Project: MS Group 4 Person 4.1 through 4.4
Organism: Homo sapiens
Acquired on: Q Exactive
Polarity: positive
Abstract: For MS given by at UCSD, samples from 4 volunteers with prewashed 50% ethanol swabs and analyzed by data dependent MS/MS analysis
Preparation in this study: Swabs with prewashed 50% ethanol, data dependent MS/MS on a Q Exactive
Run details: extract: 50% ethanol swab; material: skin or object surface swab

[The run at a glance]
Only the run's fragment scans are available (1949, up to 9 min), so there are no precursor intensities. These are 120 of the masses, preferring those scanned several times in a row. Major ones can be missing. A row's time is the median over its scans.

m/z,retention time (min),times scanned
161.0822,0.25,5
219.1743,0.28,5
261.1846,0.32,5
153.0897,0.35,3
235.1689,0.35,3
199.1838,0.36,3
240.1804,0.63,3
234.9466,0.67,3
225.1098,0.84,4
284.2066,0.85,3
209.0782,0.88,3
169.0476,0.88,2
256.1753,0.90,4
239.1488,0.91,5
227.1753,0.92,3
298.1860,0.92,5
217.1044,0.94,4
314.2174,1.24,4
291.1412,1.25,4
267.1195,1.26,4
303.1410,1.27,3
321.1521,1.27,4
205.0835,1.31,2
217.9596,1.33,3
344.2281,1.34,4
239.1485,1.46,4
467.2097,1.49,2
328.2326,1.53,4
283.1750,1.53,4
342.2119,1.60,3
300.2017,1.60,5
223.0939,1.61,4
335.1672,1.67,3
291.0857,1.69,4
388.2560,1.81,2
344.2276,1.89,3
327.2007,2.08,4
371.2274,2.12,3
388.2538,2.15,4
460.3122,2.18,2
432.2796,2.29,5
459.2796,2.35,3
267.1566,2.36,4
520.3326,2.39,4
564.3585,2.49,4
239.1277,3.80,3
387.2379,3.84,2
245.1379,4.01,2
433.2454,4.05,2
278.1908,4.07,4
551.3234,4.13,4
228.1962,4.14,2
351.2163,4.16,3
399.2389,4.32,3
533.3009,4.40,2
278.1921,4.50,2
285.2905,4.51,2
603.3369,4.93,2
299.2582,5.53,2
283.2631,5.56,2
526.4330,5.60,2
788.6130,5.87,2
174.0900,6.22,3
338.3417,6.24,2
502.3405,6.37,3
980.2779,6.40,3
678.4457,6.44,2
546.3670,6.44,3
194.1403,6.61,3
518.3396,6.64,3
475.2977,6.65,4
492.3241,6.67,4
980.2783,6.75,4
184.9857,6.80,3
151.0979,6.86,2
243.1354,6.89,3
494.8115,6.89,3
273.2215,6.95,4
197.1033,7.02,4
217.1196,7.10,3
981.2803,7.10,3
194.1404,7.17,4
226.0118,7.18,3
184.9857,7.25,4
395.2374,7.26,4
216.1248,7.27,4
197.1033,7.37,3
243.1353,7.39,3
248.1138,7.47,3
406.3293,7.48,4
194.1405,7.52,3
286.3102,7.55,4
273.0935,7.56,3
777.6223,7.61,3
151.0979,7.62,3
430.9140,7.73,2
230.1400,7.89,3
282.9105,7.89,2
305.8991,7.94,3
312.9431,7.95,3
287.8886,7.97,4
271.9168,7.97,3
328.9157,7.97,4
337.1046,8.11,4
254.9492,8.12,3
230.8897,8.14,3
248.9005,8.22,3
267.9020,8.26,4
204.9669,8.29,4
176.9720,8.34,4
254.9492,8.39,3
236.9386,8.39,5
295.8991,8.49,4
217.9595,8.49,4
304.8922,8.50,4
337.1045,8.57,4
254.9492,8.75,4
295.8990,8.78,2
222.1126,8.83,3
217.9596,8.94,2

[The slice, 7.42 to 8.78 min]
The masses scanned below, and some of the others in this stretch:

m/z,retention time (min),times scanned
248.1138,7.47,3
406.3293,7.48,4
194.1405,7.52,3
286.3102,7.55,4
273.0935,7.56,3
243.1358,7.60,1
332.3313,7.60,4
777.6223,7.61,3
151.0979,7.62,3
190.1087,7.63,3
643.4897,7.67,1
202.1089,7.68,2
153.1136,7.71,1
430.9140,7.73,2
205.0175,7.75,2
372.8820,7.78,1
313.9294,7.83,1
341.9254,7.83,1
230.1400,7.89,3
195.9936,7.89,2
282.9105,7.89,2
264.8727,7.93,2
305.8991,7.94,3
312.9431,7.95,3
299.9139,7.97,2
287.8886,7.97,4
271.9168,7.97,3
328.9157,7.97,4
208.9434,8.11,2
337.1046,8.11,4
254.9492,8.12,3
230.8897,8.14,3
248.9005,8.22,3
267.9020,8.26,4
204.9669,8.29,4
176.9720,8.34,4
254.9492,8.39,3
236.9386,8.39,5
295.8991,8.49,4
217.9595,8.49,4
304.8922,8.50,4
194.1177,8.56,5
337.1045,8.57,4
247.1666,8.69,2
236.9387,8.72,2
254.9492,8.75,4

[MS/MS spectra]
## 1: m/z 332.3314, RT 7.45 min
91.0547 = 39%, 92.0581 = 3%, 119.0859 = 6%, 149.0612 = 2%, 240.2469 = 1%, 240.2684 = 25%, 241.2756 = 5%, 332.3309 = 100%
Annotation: The ion is C23H42N+. Estimated probability 1.00.
Assigned peaks:
- m/z 91.0547 C7H7+
- m/z 119.0859 C9H11+
- m/z 240.2684 C16H34N+ (loss of C7H8)
- m/z 332.3309 precursor

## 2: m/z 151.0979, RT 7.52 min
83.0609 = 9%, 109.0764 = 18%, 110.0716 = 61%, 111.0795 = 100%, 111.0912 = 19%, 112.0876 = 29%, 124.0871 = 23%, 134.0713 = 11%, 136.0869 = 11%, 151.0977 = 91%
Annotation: The ion is C7H11N4+. May be an in-source fragment. Estimated probability 0.99.
Assigned peaks:
- m/z 83.0609 C4H7N2+ (loss of C3H4N2)
- m/z 109.0764 C6H9N2+ (loss of CH2N2)
- m/z 110.0716 C5H8N3+ (loss of C2H3N)
- m/z 111.0912 C6H11N2+ (loss of CN2)
- m/z 112.0876 C5H10N3+ (loss of C2HN)
- m/z 124.0871 C6H10N3+ (loss of HCN)
- m/z 134.0713 C7H8N3+ (loss of NH3)
- m/z 151.0977 precursor

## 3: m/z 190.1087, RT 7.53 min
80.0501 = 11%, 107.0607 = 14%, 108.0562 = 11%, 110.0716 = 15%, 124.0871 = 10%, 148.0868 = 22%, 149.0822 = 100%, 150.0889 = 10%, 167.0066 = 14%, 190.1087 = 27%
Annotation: The ion is C9H12N5+. Estimated probability 0.99.
Assigned peaks:
- m/z 80.0501 C5H6N+ (loss of C4H6N4)
- m/z 107.0607 C6H7N2+ (loss of C3H5N3)
- m/z 108.0562 C5H6N3+ (loss of C4H6N2)
- m/z 110.0716 C5H8N3+ (loss of C4H4N2)
- m/z 124.0871 C6H10N3+ (loss of C3H2N2)
- m/z 148.0868 C8H10N3+ (loss of CH2N2)
- m/z 149.0822 C7H9N4+ (loss of C2H3N)
- m/z 190.1087 precursor

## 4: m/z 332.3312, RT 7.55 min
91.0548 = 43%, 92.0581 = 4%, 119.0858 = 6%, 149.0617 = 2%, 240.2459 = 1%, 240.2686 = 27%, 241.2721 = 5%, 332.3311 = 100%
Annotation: The ion is C23H42N+. Estimated probability 1.00.
Assigned peaks:
- m/z 91.0548 C7H7+
- m/z 119.0858 C9H11+
- m/z 240.2686 C16H34N+ (loss of C7H8)
- m/z 332.3311 precursor

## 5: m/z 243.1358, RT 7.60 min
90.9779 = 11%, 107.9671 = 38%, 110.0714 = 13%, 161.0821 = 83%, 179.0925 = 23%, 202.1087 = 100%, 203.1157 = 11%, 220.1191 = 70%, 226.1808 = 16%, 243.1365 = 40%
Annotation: The ion is C12H15N6+. This ion alone may not settle the call. Estimated probability 0.97.
Assigned peaks:
- m/z 110.0714 C5H8N3+ (loss of C7H7N3)
- m/z 161.0821 C8H9N4+ (loss of C4H6N2)
- m/z 202.1087 C10H12N5+ (loss of C2H3N)
- m/z 243.1365 precursor

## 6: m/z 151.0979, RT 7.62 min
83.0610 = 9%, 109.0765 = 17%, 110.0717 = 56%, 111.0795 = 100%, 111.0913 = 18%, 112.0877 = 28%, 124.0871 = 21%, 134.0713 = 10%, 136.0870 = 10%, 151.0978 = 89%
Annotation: The ion is C7H11N4+. May be an in-source fragment. Estimated probability 0.99.
Assigned peaks:
- m/z 83.0610 C4H7N2+ (loss of C3H4N2)
- m/z 109.0765 C6H9N2+ (loss of CH2N2)
- m/z 110.0717 C5H8N3+ (loss of C2H3N)
- m/z 111.0913 C6H11N2+ (loss of CN2)
- m/z 112.0877 C5H10N3+ (loss of C2HN)
- m/z 124.0871 C6H10N3+ (loss of HCN)
- m/z 134.0713 C7H8N3+ (loss of NH3)
- m/z 151.0978 precursor

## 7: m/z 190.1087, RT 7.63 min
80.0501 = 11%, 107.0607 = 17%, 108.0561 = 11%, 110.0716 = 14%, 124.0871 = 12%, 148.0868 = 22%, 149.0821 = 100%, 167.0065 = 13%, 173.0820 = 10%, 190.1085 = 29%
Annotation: The ion is C9H12N5+. Estimated probability 0.97.
Assigned peaks:
- m/z 80.0501 C5H6N+ (loss of C4H6N4)
- m/z 107.0607 C6H7N2+ (loss of C3H5N3)
- m/z 108.0561 C5H6N3+ (loss of C4H6N2)
- m/z 110.0716 C5H8N3+ (loss of C4H4N2)
- m/z 124.0871 C6H10N3+ (loss of C3H2N2)
- m/z 148.0868 C8H10N3+ (loss of CH2N2)
- m/z 149.0821 C7H9N4+ (loss of C2H3N)
- m/z 173.0820 C9H9N4+ (loss of NH3)
- m/z 190.1085 precursor

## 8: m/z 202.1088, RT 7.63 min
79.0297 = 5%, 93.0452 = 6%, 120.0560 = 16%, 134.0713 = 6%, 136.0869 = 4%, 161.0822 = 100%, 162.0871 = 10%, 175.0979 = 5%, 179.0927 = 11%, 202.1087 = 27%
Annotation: The ion is C10H12N5+. Estimated probability 0.99.
Assigned peaks:
- m/z 79.0297 C4H3N2+ (loss of C6H9N3)
- m/z 93.0452 C5H5N2+ (loss of C5H7N3)
- m/z 120.0560 C6H6N3+ (loss of C4H6N2)
- m/z 134.0713 C7H8N3+ (loss of C3H4N2)
- m/z 136.0869 C7H10N3+ (loss of C3H2N2)
- m/z 161.0822 C8H9N4+ (loss of C2H3N)
- m/z 175.0979 C9H11N4+ (loss of HCN)
- m/z 202.1087 precursor

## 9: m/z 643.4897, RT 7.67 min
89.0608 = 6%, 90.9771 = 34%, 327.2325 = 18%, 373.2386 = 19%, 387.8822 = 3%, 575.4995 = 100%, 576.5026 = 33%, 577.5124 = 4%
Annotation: Ion formula probably C38H68NaO6+.
Assigned peaks:
- m/z 327.2325 C22H31O2+

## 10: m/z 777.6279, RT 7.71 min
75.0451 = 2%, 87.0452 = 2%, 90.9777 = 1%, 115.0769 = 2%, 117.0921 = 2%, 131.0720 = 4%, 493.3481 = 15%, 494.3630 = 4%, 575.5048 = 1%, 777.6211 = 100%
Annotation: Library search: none. No confident formula. By mass alone: 117.0921 C6H13O2+, 87.0452 C4H7O2+, 75.0451 C3H7O2+.

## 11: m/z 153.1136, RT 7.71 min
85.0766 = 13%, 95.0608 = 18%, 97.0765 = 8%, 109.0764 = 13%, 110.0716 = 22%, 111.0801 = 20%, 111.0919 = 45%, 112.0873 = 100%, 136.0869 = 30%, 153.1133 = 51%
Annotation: The ion is C7H13N4+. Estimated probability 1.00.
Assigned peaks:
- m/z 85.0766 C4H9N2+ (loss of C3H4N2)
- m/z 95.0608 C5H7N2+ (loss of C2H6N2)
- m/z 97.0765 C5H9N2+ (loss of C2H4N2)
- m/z 109.0764 C6H9N2+ (loss of CH4N2)
- m/z 110.0716 C5H8N3+ (loss of C2H5N)
- m/z 111.0919 C6H11N2+ (loss of CH2N2)
- m/z 112.0873 C5H10N3+ (loss of C2H3N)
- m/z 136.0869 C7H10N3+ (loss of NH3)
- m/z 153.1133 precursor

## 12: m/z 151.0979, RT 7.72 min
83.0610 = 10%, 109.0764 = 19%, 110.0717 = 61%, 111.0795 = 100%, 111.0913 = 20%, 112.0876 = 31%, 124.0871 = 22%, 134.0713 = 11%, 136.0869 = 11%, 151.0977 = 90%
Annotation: The ion is C7H11N4+. Estimated probability 0.99.
Assigned peaks:
- m/z 83.0610 C4H7N2+ (loss of C3H4N2)
- m/z 109.0764 C6H9N2+ (loss of CH2N2)
- m/z 110.0717 C5H8N3+ (loss of C2H3N)
- m/z 111.0913 C6H11N2+ (loss of CN2)
- m/z 112.0876 C5H10N3+ (loss of C2HN)
- m/z 124.0871 C6H10N3+ (loss of HCN)
- m/z 134.0713 C7H8N3+ (loss of NH3)
- m/z 151.0977 precursor

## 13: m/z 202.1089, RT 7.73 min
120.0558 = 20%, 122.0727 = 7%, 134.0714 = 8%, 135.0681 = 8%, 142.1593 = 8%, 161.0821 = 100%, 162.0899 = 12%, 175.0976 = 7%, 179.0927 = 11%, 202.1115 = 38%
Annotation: The ion is C10H12N5+. Estimated probability 0.99.
Assigned peaks:
- m/z 120.0558 C6H6N3+ (loss of C4H6N2)
- m/z 134.0714 C7H8N3+ (loss of C3H4N2)
- m/z 161.0821 C8H9N4+ (loss of C2H3N)
- m/z 162.0899 C8H10N4+•
- m/z 175.0976 C9H11N4+ (loss of HCN)
- m/z 202.1115 precursor

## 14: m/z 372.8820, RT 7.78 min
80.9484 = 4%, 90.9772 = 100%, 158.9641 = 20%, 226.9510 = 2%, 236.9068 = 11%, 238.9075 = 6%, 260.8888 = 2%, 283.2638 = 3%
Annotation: Likely inorganic or metal-containing ion. Estimated probability 0.80.

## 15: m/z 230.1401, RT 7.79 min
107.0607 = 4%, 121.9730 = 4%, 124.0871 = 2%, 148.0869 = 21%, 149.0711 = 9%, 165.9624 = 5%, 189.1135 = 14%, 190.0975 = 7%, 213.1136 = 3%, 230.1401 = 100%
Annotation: The ion is C12H16N5+. Estimated probability 0.94.
Assigned peaks:
- m/z 107.0607 C6H7N2+ (loss of C6H9N3)
- m/z 124.0871 C6H10N3+ (loss of C6H6N2)
- m/z 148.0869 C8H10N3+ (loss of C4H6N2)
- m/z 189.1135 C10H13N4+ (loss of C2H3N)
- m/z 213.1136 C12H13N4+ (loss of NH3)
- m/z 230.1401 precursor

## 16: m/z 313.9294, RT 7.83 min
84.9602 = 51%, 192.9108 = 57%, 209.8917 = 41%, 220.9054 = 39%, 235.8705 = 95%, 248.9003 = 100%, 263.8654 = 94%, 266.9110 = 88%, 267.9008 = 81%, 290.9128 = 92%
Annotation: Likely inorganic or metal-containing ion. Estimated probability 0.80.

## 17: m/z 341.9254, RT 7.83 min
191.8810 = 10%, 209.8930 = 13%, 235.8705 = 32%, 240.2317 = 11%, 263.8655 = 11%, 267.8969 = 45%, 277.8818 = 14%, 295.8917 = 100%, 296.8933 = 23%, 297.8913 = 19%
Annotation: Likely inorganic or metal-containing ion. Estimated probability 0.80.

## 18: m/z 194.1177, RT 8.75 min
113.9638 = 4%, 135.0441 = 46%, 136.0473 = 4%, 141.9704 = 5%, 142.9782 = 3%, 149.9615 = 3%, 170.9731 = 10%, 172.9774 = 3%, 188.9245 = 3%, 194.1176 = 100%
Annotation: The ion is C11H16NO2+. Estimated probability 0.99.
Assigned peaks:
- m/z 135.0441 C8H7O2+ (loss of C3H9N)
- m/z 194.1176 precursor

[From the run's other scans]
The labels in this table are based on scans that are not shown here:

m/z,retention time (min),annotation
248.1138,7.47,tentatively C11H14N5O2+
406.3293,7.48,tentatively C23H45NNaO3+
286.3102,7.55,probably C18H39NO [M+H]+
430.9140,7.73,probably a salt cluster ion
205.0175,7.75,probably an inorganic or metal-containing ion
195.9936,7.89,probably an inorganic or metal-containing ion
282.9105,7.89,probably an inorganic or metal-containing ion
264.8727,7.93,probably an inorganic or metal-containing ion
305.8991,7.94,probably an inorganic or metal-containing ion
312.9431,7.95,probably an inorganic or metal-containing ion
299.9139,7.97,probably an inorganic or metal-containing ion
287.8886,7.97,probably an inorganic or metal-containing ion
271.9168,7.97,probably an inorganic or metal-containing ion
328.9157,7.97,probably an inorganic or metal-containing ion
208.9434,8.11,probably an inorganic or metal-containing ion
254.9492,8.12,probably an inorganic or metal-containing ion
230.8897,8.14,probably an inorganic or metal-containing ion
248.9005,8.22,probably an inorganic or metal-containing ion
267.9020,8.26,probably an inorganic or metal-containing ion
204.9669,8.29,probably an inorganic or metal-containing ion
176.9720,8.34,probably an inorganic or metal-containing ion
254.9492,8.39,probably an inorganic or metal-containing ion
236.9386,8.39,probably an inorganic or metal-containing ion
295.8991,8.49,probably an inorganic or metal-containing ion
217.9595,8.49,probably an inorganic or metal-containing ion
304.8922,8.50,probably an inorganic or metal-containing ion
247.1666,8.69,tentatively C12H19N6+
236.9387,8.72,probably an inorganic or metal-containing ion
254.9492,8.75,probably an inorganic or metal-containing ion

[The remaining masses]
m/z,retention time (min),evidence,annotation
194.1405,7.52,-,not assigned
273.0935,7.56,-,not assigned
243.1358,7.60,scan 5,probably C12H15N6+
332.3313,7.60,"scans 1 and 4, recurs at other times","C23H42N+ (perhaps background, or a peak's tail)"
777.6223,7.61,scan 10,not assigned
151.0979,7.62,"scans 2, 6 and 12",C7H11N4+
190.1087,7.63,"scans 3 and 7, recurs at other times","C9H12N5+ (perhaps background, or a peak's tail)"
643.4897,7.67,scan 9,tentatively C38H68NaO6+
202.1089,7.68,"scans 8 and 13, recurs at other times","C10H12N5+ (perhaps background, or a peak's tail)"
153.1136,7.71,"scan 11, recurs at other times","C7H13N4+ (perhaps background, or a peak's tail)"
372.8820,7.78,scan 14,probably an inorganic or metal-containing ion
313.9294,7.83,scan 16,probably an inorganic or metal-containing ion
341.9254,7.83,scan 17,probably an inorganic or metal-containing ion
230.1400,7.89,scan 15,C12H16N5+
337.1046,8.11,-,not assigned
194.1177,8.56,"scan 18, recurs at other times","C11H16NO2+ (perhaps background, or a peak's tail)"
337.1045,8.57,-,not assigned